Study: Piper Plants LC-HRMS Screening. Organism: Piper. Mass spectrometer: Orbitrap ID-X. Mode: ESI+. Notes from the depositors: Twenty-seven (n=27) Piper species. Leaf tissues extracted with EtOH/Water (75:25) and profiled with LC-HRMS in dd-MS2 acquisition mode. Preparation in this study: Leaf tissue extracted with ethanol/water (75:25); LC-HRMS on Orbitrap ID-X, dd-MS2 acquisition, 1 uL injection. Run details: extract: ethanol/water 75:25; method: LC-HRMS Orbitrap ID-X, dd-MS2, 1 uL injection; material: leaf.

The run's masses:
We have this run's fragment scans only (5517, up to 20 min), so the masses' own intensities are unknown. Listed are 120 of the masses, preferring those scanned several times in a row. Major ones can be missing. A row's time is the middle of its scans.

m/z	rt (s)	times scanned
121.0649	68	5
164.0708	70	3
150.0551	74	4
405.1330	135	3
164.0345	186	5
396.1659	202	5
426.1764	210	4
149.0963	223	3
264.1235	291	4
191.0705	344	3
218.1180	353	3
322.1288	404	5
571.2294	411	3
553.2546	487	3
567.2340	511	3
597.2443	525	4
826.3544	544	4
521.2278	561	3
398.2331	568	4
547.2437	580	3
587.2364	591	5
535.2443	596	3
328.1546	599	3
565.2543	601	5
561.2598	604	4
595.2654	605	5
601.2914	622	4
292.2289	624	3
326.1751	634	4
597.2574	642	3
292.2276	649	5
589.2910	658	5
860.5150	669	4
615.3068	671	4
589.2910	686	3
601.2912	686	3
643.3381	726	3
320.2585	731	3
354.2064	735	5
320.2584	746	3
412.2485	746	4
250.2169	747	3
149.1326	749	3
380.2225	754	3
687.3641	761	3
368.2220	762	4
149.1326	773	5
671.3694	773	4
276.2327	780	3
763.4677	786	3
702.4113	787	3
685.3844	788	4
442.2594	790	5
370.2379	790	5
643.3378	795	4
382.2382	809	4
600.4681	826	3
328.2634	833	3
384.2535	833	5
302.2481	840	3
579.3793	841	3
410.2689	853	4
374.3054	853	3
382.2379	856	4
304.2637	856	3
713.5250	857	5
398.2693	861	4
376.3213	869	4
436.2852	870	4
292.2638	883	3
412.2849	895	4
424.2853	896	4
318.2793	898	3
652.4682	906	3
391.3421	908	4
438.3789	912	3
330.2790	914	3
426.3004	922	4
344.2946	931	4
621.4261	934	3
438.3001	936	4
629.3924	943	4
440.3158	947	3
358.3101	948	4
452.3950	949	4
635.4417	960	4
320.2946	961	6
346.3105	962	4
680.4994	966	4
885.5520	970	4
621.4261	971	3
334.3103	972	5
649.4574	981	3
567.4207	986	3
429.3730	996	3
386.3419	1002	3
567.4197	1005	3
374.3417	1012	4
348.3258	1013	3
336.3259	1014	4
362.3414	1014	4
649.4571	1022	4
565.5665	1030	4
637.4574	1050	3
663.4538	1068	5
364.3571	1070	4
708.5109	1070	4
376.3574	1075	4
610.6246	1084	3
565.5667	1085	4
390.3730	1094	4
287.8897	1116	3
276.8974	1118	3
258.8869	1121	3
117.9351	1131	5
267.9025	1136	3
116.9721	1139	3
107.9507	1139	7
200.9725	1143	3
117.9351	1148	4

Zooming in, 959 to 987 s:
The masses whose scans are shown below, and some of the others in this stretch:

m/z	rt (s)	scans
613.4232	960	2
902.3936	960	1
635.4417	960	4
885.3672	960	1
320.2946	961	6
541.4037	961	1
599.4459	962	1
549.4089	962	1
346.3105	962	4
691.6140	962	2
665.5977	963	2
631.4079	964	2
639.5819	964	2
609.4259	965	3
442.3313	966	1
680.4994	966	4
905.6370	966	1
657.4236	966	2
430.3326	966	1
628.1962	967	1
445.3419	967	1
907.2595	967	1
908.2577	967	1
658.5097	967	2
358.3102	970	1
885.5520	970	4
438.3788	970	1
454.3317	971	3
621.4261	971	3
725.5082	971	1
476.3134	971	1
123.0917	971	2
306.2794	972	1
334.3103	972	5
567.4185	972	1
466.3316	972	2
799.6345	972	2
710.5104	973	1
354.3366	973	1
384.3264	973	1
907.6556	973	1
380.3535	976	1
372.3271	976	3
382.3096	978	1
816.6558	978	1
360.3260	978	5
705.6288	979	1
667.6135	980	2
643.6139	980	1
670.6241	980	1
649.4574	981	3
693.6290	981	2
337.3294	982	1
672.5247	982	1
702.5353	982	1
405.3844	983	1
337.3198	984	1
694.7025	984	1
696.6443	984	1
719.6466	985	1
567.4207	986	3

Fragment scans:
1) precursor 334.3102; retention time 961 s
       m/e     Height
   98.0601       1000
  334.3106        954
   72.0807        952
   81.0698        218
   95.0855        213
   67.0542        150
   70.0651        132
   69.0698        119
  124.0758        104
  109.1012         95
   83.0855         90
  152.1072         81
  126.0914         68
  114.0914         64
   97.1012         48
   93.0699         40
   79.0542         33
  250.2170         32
Ion formula C22H40NO+; adduct and structure open. Class: Pyrrolidines.
Assigned peaks: m/z 334.3106 precursor; m/z 152.1072 C9H14NO+; m/z 126.0914 C7H12NO+; m/z 124.0758 C7H10NO+; m/z 114.0914 C6H12NO+; m/z 109.1012 C8H13+; m/z 98.0601 C5H8NO+; m/z 97.1012 C7H13+; m/z 95.0855 C7H11+; m/z 93.0699 C7H9+; m/z 83.0855 C6H11+; m/z 81.0698 C6H9+; m/z 72.0807 C4H10N+; m/z 70.0651 C4H8N+; m/z 69.0698 C5H9+; m/z 67.0542 C5H7+

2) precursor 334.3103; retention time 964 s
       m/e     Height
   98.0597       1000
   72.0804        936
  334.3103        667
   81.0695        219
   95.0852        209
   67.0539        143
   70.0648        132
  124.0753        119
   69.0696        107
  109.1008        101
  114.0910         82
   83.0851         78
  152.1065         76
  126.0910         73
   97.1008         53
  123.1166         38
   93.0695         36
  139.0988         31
Ion formula C22H40NO+; adduct and structure open. Class: Pyrrolidines.
Assigned peaks: m/z 334.3103 precursor; m/z 152.1065 C9H14NO+; m/z 126.0910 C7H12NO+; m/z 124.0753 C7H10NO+; m/z 114.0910 C6H12NO+; m/z 109.1008 C8H13+; m/z 98.0597 C5H8NO+; m/z 97.1008 C7H13+; m/z 95.0852 C7H11+; m/z 83.0851 C6H11+; m/z 81.0695 C6H9+; m/z 72.0804 C4H10N+; m/z 70.0648 C4H8N+; m/z 69.0696 C5H9+; m/z 67.0539 C5H7+

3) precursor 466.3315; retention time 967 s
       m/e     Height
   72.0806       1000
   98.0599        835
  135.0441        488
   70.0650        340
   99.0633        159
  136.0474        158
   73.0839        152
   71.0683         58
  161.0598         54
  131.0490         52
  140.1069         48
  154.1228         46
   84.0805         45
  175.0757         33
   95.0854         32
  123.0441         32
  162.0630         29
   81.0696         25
Fragments with one fitting formula: 98.0599 C5H8NO+, 72.0806 C4H10N+, 70.0650 C4H8N+. Candidate ion formulas, none certain: C30H44NO3+ 0.39.

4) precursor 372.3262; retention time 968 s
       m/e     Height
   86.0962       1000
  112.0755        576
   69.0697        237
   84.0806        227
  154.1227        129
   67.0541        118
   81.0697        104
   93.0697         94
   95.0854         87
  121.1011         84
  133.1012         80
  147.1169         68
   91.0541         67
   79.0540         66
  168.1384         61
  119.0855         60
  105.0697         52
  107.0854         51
A weak lead: FA 20:4 amide of piperidine, C25H41NO, [M+H]+.
Assigned peaks: m/z 168.1384 C10H18NO+; m/z 154.1227 C9H16NO+; m/z 147.1169 C11H15+; m/z 133.1012 C10H13+; m/z 121.1011 C9H13+; m/z 119.0855 C9H11+; m/z 112.0755 C6H10NO+; m/z 107.0854 C8H11+; m/z 105.0697 C8H9+; m/z 95.0854 C7H11+; m/z 93.0697 C7H9+; m/z 91.0541 C7H7+; m/z 86.0962 C5H12N+; m/z 84.0806 C5H10N+; m/z 81.0697 C6H9+; m/z 79.0540 C6H7+; m/z 69.0697 C5H9+; m/z 67.0541 C5H7+

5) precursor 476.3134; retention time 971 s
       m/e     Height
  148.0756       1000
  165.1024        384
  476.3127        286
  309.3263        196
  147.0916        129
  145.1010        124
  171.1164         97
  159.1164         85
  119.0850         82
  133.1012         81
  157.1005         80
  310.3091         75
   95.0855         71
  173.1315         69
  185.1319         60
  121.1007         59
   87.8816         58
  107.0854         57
C29H43NNaO3+; most likely C29H43NO3 as [M+Na]+. No structure assigned. Class: Benzodioxoles. This ion alone may not settle the call.
Assigned peaks: m/z 476.3127 precursor; m/z 185.1319 C14H17+; m/z 173.1315 C13H17+; m/z 171.1164 C13H15+; m/z 159.1164 C12H15+; m/z 157.1005 C12H13+; m/z 148.0756 C9H10NO+; m/z 145.1010 C11H13+; m/z 133.1012 C10H13+; m/z 121.1007 C9H13+; m/z 119.0850 C9H11+; m/z 107.0854 C8H11+; m/z 95.0855 C7H11+

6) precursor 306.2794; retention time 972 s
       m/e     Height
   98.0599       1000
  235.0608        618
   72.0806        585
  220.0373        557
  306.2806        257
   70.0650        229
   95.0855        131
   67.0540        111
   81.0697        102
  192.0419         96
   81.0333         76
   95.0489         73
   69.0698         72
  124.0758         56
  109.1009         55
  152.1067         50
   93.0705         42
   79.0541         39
A weak lead: FA 16:2 amide of pyrrolidine, C20H35NO, [M+H]+.
Assigned peaks: m/z 306.2806 precursor; m/z 152.1067 C9H14NO+; m/z 124.0758 C7H10NO+; m/z 109.1009 C8H13+; m/z 98.0599 C5H8NO+; m/z 95.0855 C7H11+; m/z 95.0489 C6H7O+; m/z 93.0705 C7H9+; m/z 81.0697 C6H9+; m/z 81.0333 C5H5O+; m/z 72.0806 C4H10N+; m/z 70.0650 C4H8N+; m/z 69.0698 C5H9+; m/z 67.0540 C5H7+

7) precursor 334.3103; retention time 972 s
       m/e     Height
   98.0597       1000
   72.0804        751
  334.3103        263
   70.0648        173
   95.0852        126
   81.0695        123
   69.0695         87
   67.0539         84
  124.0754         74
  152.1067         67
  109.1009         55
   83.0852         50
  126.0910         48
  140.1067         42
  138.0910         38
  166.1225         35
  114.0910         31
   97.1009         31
Ion formula C22H40NO+; adduct and structure open. Class: Pyrrolidines.
Assigned peaks: m/z 334.3103 precursor; m/z 152.1067 C9H14NO+; m/z 140.1067 C8H14NO+; m/z 126.0910 C7H12NO+; m/z 124.0754 C7H10NO+; m/z 109.1009 C8H13+; m/z 98.0597 C5H8NO+; m/z 95.0852 C7H11+; m/z 83.0852 C6H11+; m/z 81.0695 C6H9+; m/z 72.0804 C4H10N+; m/z 70.0648 C4H8N+; m/z 69.0695 C5H9+; m/z 67.0539 C5H7+

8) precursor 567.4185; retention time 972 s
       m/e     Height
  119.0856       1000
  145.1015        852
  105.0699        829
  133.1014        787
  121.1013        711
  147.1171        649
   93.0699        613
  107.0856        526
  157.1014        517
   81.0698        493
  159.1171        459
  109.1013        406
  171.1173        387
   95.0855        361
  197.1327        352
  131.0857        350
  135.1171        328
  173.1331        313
Ion formula C40H55O2+; adduct and structure open. Class: Prenol lipids.
Assigned peaks: m/z 197.1327 C15H17+; m/z 173.1331 C13H17+; m/z 171.1173 C13H15+; m/z 159.1171 C12H15+; m/z 157.1014 C12H13+; m/z 147.1171 C11H15+; m/z 145.1015 C11H13+; m/z 135.1171 C10H15+; m/z 133.1014 C10H13+; m/z 131.0857 C10H11+; m/z 121.1013 C9H13+; m/z 119.0856 C9H11+; m/z 109.1013 C8H13+; m/z 107.0856 C8H11+; m/z 105.0699 C8H9+; m/z 95.0855 C7H11+; m/z 93.0699 C7H9+; m/z 81.0698 C6H9+

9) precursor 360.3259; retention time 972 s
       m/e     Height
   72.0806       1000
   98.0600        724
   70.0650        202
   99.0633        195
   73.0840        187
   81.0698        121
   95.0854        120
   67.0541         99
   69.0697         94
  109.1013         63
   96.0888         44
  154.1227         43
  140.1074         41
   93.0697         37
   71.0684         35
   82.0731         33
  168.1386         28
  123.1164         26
A weak lead: FA 20:3 amide of pyrrolidine, C24H41NO, [M+H]+.
Assigned peaks: m/z 154.1227 C9H16NO+; m/z 140.1074 C8H14NO+; m/z 109.1013 C8H13+; m/z 98.0600 C5H8NO+; m/z 95.0854 C7H11+; m/z 81.0698 C6H9+; m/z 72.0806 C4H10N+; m/z 70.0650 C4H8N+; m/z 69.0697 C5H9+; m/z 67.0541 C5H7+

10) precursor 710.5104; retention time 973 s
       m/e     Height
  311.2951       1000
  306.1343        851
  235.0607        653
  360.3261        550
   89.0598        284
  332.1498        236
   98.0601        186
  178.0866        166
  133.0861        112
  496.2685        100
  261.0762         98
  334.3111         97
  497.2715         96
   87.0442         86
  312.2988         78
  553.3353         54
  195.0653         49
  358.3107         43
Fragments with one fitting formula: 133.0861 C6H13O3+, 98.0601 C5H8NO+, 89.0598 C4H9O2+, 87.0442 C4H7O2+.

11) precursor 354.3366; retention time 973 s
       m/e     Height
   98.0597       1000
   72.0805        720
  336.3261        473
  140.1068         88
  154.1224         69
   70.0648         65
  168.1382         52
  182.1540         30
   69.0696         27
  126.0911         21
C22H44NO2+; most likely C22H43NO2 as [M+H]+. No structure assigned. Class: Pyrrolidines.
Structure candidates for C22H43NO2 [M+H]+, most likely first: 12-hydroxy-1-pyrrolidin-1-yloctadecan-1-one, CCCCCCC(O)CCCCCCCCCCC(=O)N1CCCC1 0.21; not listed 0.79
Assigned peaks: m/z 336.3261 C22H42NO+ (loss of H2O); m/z 168.1382 C10H18NO+; m/z 154.1224 C9H16NO+; m/z 140.1068 C8H14NO+; m/z 98.0597 C5H8NO+; m/z 72.0805 C4H10N+; m/z 70.0648 C4H8N+

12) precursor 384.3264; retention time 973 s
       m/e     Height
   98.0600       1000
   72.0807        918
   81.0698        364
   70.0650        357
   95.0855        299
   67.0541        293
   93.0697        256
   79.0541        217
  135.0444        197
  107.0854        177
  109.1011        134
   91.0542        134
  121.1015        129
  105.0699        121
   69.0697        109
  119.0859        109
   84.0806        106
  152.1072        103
A weak lead: FA 22:5 amide of pyrrolidine, C26H41NO, [M+H]+.
Assigned peaks: m/z 152.1072 C9H14NO+; m/z 121.1015 C9H13+; m/z 119.0859 C9H11+; m/z 109.1011 C8H13+; m/z 107.0854 C8H11+; m/z 105.0699 C8H9+; m/z 98.0600 C5H8NO+; m/z 95.0855 C7H11+; m/z 93.0697 C7H9+; m/z 91.0542 C7H7+; m/z 84.0806 C5H10N+; m/z 81.0698 C6H9+; m/z 79.0541 C6H7+; m/z 72.0807 C4H10N+; m/z 70.0650 C4H8N+; m/z 69.0697 C5H9+; m/z 67.0541 C5H7+

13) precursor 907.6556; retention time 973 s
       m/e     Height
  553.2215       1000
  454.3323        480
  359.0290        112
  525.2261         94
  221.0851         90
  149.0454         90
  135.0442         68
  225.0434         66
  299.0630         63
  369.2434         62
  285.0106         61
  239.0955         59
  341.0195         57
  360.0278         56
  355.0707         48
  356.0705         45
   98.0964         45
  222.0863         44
Elutes with scan 5, and the two masses fit one molecule, C29H43NO3, as [M+Na]+ there and [2M+H]+ here. The ion is then C58H87N2O6+.

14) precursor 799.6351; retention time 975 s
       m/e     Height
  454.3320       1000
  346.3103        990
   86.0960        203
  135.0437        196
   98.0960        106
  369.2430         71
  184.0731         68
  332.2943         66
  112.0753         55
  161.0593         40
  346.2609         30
Fragments with one fitting formula: 112.0753 C6H10NO+, 98.0960 C6H12N+, 86.0960 C5H12N+.

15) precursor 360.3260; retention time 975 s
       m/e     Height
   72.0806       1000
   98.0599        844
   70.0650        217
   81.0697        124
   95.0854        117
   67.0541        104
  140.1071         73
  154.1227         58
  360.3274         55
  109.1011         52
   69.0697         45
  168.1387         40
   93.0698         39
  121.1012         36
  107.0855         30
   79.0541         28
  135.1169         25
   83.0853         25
A weak lead: FA 20:3 amide of pyrrolidine, C24H41NO, [M+H]+.
Assigned peaks: m/z 360.3274 precursor; m/z 168.1387 C10H18NO+; m/z 154.1227 C9H16NO+; m/z 140.1071 C8H14NO+; m/z 109.1011 C8H13+; m/z 98.0599 C5H8NO+; m/z 95.0854 C7H11+; m/z 81.0697 C6H9+; m/z 72.0806 C4H10N+; m/z 70.0650 C4H8N+; m/z 69.0697 C5H9+; m/z 67.0541 C5H7+

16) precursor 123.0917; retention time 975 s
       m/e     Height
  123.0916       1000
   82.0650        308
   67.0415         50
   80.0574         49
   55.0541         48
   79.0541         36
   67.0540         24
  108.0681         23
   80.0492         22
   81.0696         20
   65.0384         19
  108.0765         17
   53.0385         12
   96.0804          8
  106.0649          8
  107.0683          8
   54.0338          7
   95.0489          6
Tentative: 2,3,5-Trimethylpyrazine (C7H10N2, [M+H]+), Cc1cnc(C)c(C)n1, or a close isomer. (Organoheterocyclic compounds > Diazines).
Assigned peaks: m/z 123.0916 precursor; m/z 96.0804 C6H10N+ (loss of HCN); m/z 82.0650 C5H8N+ (loss of C2H3N); m/z 80.0492 C5H6N+ (loss of C2H5N); m/z 55.0541 C4H7+ (loss of C3H4N2); m/z 54.0338 C3H4N+ (loss of C4H7N); m/z 53.0385 C4H5+ (loss of C3H6N2)

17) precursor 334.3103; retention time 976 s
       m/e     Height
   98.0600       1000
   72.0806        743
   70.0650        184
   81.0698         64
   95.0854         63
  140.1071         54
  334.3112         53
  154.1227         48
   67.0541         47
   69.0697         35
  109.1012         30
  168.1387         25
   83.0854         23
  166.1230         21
Ion formula C22H40NO+; adduct and structure open. Class: Pyrrolidines.
Assigned peaks: m/z 334.3112 precursor; m/z 154.1227 C9H16NO+; m/z 140.1071 C8H14NO+; m/z 98.0600 C5H8NO+; m/z 95.0854 C7H11+; m/z 81.0698 C6H9+; m/z 72.0806 C4H10N+; m/z 70.0650 C4H8N+; m/z 67.0541 C5H7+

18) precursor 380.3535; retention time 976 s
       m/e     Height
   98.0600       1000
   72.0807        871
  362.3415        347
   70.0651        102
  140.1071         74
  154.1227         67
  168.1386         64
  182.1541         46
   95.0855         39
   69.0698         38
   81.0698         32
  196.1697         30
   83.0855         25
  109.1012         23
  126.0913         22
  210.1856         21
Ion formula C24H46NO2+; adduct and structure open.
Assigned peaks: m/z 362.3415 C24H44NO+ (loss of H2O); m/z 182.1541 C11H20NO+; m/z 168.1386 C10H18NO+; m/z 154.1227 C9H16NO+; m/z 140.1071 C8H14NO+; m/z 98.0600 C5H8NO+; m/z 72.0807 C4H10N+; m/z 70.0651 C4H8N+

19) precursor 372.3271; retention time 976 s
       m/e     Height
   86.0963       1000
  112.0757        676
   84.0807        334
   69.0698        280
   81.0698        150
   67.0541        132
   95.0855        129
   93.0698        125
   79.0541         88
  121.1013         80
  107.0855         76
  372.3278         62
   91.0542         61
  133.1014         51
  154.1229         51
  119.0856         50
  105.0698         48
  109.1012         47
A weak lead: FA 20:4 amide of piperidine, C25H41NO, [M+H]+.
Assigned peaks: m/z 372.3278 precursor; m/z 154.1229 C9H16NO+; m/z 133.1014 C10H13+; m/z 121.1013 C9H13+; m/z 119.0856 C9H11+; m/z 112.0757 C6H10NO+; m/z 109.1012 C8H13+; m/z 107.0855 C8H11+; m/z 105.0698 C8H9+; m/z 95.0855 C7H11+; m/z 93.0698 C7H9+; m/z 91.0542 C7H7+; m/z 86.0963 C5H12N+; m/z 84.0807 C5H10N+; m/z 81.0698 C6H9+; m/z 79.0541 C6H7+; m/z 69.0698 C5H9+; m/z 67.0541 C5H7+

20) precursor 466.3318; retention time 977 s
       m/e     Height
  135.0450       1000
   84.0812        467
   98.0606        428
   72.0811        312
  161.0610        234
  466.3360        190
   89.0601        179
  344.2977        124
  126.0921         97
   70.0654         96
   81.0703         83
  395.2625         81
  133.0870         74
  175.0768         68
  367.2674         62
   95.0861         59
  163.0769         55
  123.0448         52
Fragments with one fitting formula: 98.0606 C5H8NO+, 89.0601 C4H9O2+, 84.0812 C5H10N+, 81.0703 C6H9+, 72.0811 C4H10N+, 70.0654 C4H8N+.

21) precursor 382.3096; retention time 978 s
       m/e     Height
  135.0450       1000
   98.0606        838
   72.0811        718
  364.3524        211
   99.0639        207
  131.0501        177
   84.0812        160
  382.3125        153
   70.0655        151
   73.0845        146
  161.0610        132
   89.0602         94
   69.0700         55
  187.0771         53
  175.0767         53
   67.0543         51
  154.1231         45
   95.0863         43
Ion formula C24H41NNaO+; adduct and structure open. This ion alone may not settle the call.

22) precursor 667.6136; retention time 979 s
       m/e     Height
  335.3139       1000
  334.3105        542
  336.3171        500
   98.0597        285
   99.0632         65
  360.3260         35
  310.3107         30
Ion formula C44H79N2O2+; adduct and structure open. This ion alone may not settle the call. Some main peaks are unassigned, so the spectrum may be mixed.

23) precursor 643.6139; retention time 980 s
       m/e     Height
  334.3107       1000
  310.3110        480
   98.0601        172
Best ion formula, uncertain: C42H79N2O2+. This ion alone may not settle the call.
Assigned peaks: m/z 334.3107 C22H40NO+; m/z 310.3110 C20H40NO+; m/z 98.0601 C5H8NO+

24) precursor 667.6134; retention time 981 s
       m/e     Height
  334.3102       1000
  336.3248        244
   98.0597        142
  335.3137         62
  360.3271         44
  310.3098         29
A weak lead: FA 18:2 amide of pyrrolidine, C22H39NO, [2M+H]+. This ion alone may not settle the call.
Assigned peaks: m/z 360.3271 C24H42NO+; m/z 336.3248 C22H42NO+; m/z 334.3102 C22H40NO+; m/z 98.0597 C5H8NO+

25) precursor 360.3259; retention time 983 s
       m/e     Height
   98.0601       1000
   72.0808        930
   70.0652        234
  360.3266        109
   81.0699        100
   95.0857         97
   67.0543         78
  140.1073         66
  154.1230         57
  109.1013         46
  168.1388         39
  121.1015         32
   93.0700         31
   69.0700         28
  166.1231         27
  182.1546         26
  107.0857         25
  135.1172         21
A weak lead: FA 20:3 amide of pyrrolidine, C24H41NO, [M+H]+.
Assigned peaks: m/z 360.3266 precursor; m/z 154.1230 C9H16NO+; m/z 140.1073 C8H14NO+; m/z 109.1013 C8H13+; m/z 98.0601 C5H8NO+; m/z 95.0857 C7H11+; m/z 81.0699 C6H9+; m/z 72.0808 C4H10N+; m/z 70.0652 C4H8N+; m/z 67.0543 C5H7+

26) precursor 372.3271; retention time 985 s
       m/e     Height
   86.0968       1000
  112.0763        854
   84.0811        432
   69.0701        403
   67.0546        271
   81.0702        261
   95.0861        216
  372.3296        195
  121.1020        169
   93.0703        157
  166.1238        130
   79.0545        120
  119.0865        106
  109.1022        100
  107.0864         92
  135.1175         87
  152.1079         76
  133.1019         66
A weak lead: FA 20:4 amide of piperidine, C25H41NO, [M+H]+.
Assigned peaks: m/z 372.3296 precursor; m/z 152.1079 C9H14NO+; m/z 135.1175 C10H15+; m/z 133.1019 C10H13+; m/z 121.1020 C9H13+; m/z 112.0763 C6H10NO+; m/z 107.0864 C8H11+; m/z 95.0861 C7H11+; m/z 93.0703 C7H9+; m/z 86.0968 C5H12N+; m/z 84.0811 C5H10N+; m/z 81.0702 C6H9+; m/z 79.0545 C6H7+; m/z 69.0701 C5H9+; m/z 67.0546 C5H7+

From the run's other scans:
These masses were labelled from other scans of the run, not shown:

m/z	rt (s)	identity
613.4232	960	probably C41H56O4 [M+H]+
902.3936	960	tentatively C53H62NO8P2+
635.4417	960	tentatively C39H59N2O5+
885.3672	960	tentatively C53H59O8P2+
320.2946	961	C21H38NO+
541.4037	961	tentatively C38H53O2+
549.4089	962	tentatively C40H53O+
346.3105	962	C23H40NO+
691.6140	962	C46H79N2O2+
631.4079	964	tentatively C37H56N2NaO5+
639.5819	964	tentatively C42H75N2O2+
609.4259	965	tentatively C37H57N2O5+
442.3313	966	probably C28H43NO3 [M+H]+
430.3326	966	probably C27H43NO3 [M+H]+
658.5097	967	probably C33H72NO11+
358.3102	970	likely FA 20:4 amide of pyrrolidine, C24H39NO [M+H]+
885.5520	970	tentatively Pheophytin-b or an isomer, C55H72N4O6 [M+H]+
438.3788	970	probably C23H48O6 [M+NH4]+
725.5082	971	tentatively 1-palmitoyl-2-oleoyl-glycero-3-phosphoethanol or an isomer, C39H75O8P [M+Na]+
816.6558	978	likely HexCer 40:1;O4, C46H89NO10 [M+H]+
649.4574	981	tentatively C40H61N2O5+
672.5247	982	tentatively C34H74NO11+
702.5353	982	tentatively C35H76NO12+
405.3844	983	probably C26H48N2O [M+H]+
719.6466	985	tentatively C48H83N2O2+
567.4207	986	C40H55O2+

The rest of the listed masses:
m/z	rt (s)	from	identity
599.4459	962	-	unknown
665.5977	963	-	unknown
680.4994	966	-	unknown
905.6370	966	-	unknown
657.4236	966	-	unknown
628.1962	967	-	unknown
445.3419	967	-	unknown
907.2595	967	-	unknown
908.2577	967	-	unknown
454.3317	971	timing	probably [M+H]+ of the molecule that gives 476.3134 (C29H43NO3)
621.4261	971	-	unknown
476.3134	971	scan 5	probably C29H43NO3 [M+Na]+
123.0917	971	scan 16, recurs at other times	tentatively 2,3,5-Trimethylpyrazine or an isomer, C7H10N2 [M+H]+ (perhaps background, or a peak's tail)
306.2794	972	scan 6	tentatively FA 16:2 amide of pyrrolidine, C20H35NO [M+H]+
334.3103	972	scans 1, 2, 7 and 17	C22H40NO+
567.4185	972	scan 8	C40H55O2+
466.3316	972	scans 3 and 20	unknown
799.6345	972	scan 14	unknown
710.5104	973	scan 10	unknown
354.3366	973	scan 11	probably C22H43NO2 [M+H]+
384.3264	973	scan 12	tentatively FA 22:5 amide of pyrrolidine, C26H41NO [M+H]+
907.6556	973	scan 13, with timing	probably [2M+H]+ of the molecule that gives 476.3134 (C29H43NO3)
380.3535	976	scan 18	C24H46NO2+
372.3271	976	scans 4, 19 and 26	tentatively FA 20:4 amide of piperidine, C25H41NO [M+H]+
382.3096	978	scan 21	probably C24H41NNaO+
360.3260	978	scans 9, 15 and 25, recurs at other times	tentatively FA 20:3 amide of pyrrolidine, C24H41NO [M+H]+ (perhaps background, or a peak's tail)
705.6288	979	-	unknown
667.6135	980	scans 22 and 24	tentatively FA 18:2 amide of pyrrolidine, C22H39NO [2M+H]+
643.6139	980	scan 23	tentatively C42H79N2O2+
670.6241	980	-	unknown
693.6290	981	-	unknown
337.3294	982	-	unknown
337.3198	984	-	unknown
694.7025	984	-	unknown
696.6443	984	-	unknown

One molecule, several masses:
- At 971 s, 3 masses probably come from one molecule, C29H43NO3: 476.3134 [M+Na]+, 454.3317 [M+H]+ and 907.6556 [2M+H]+.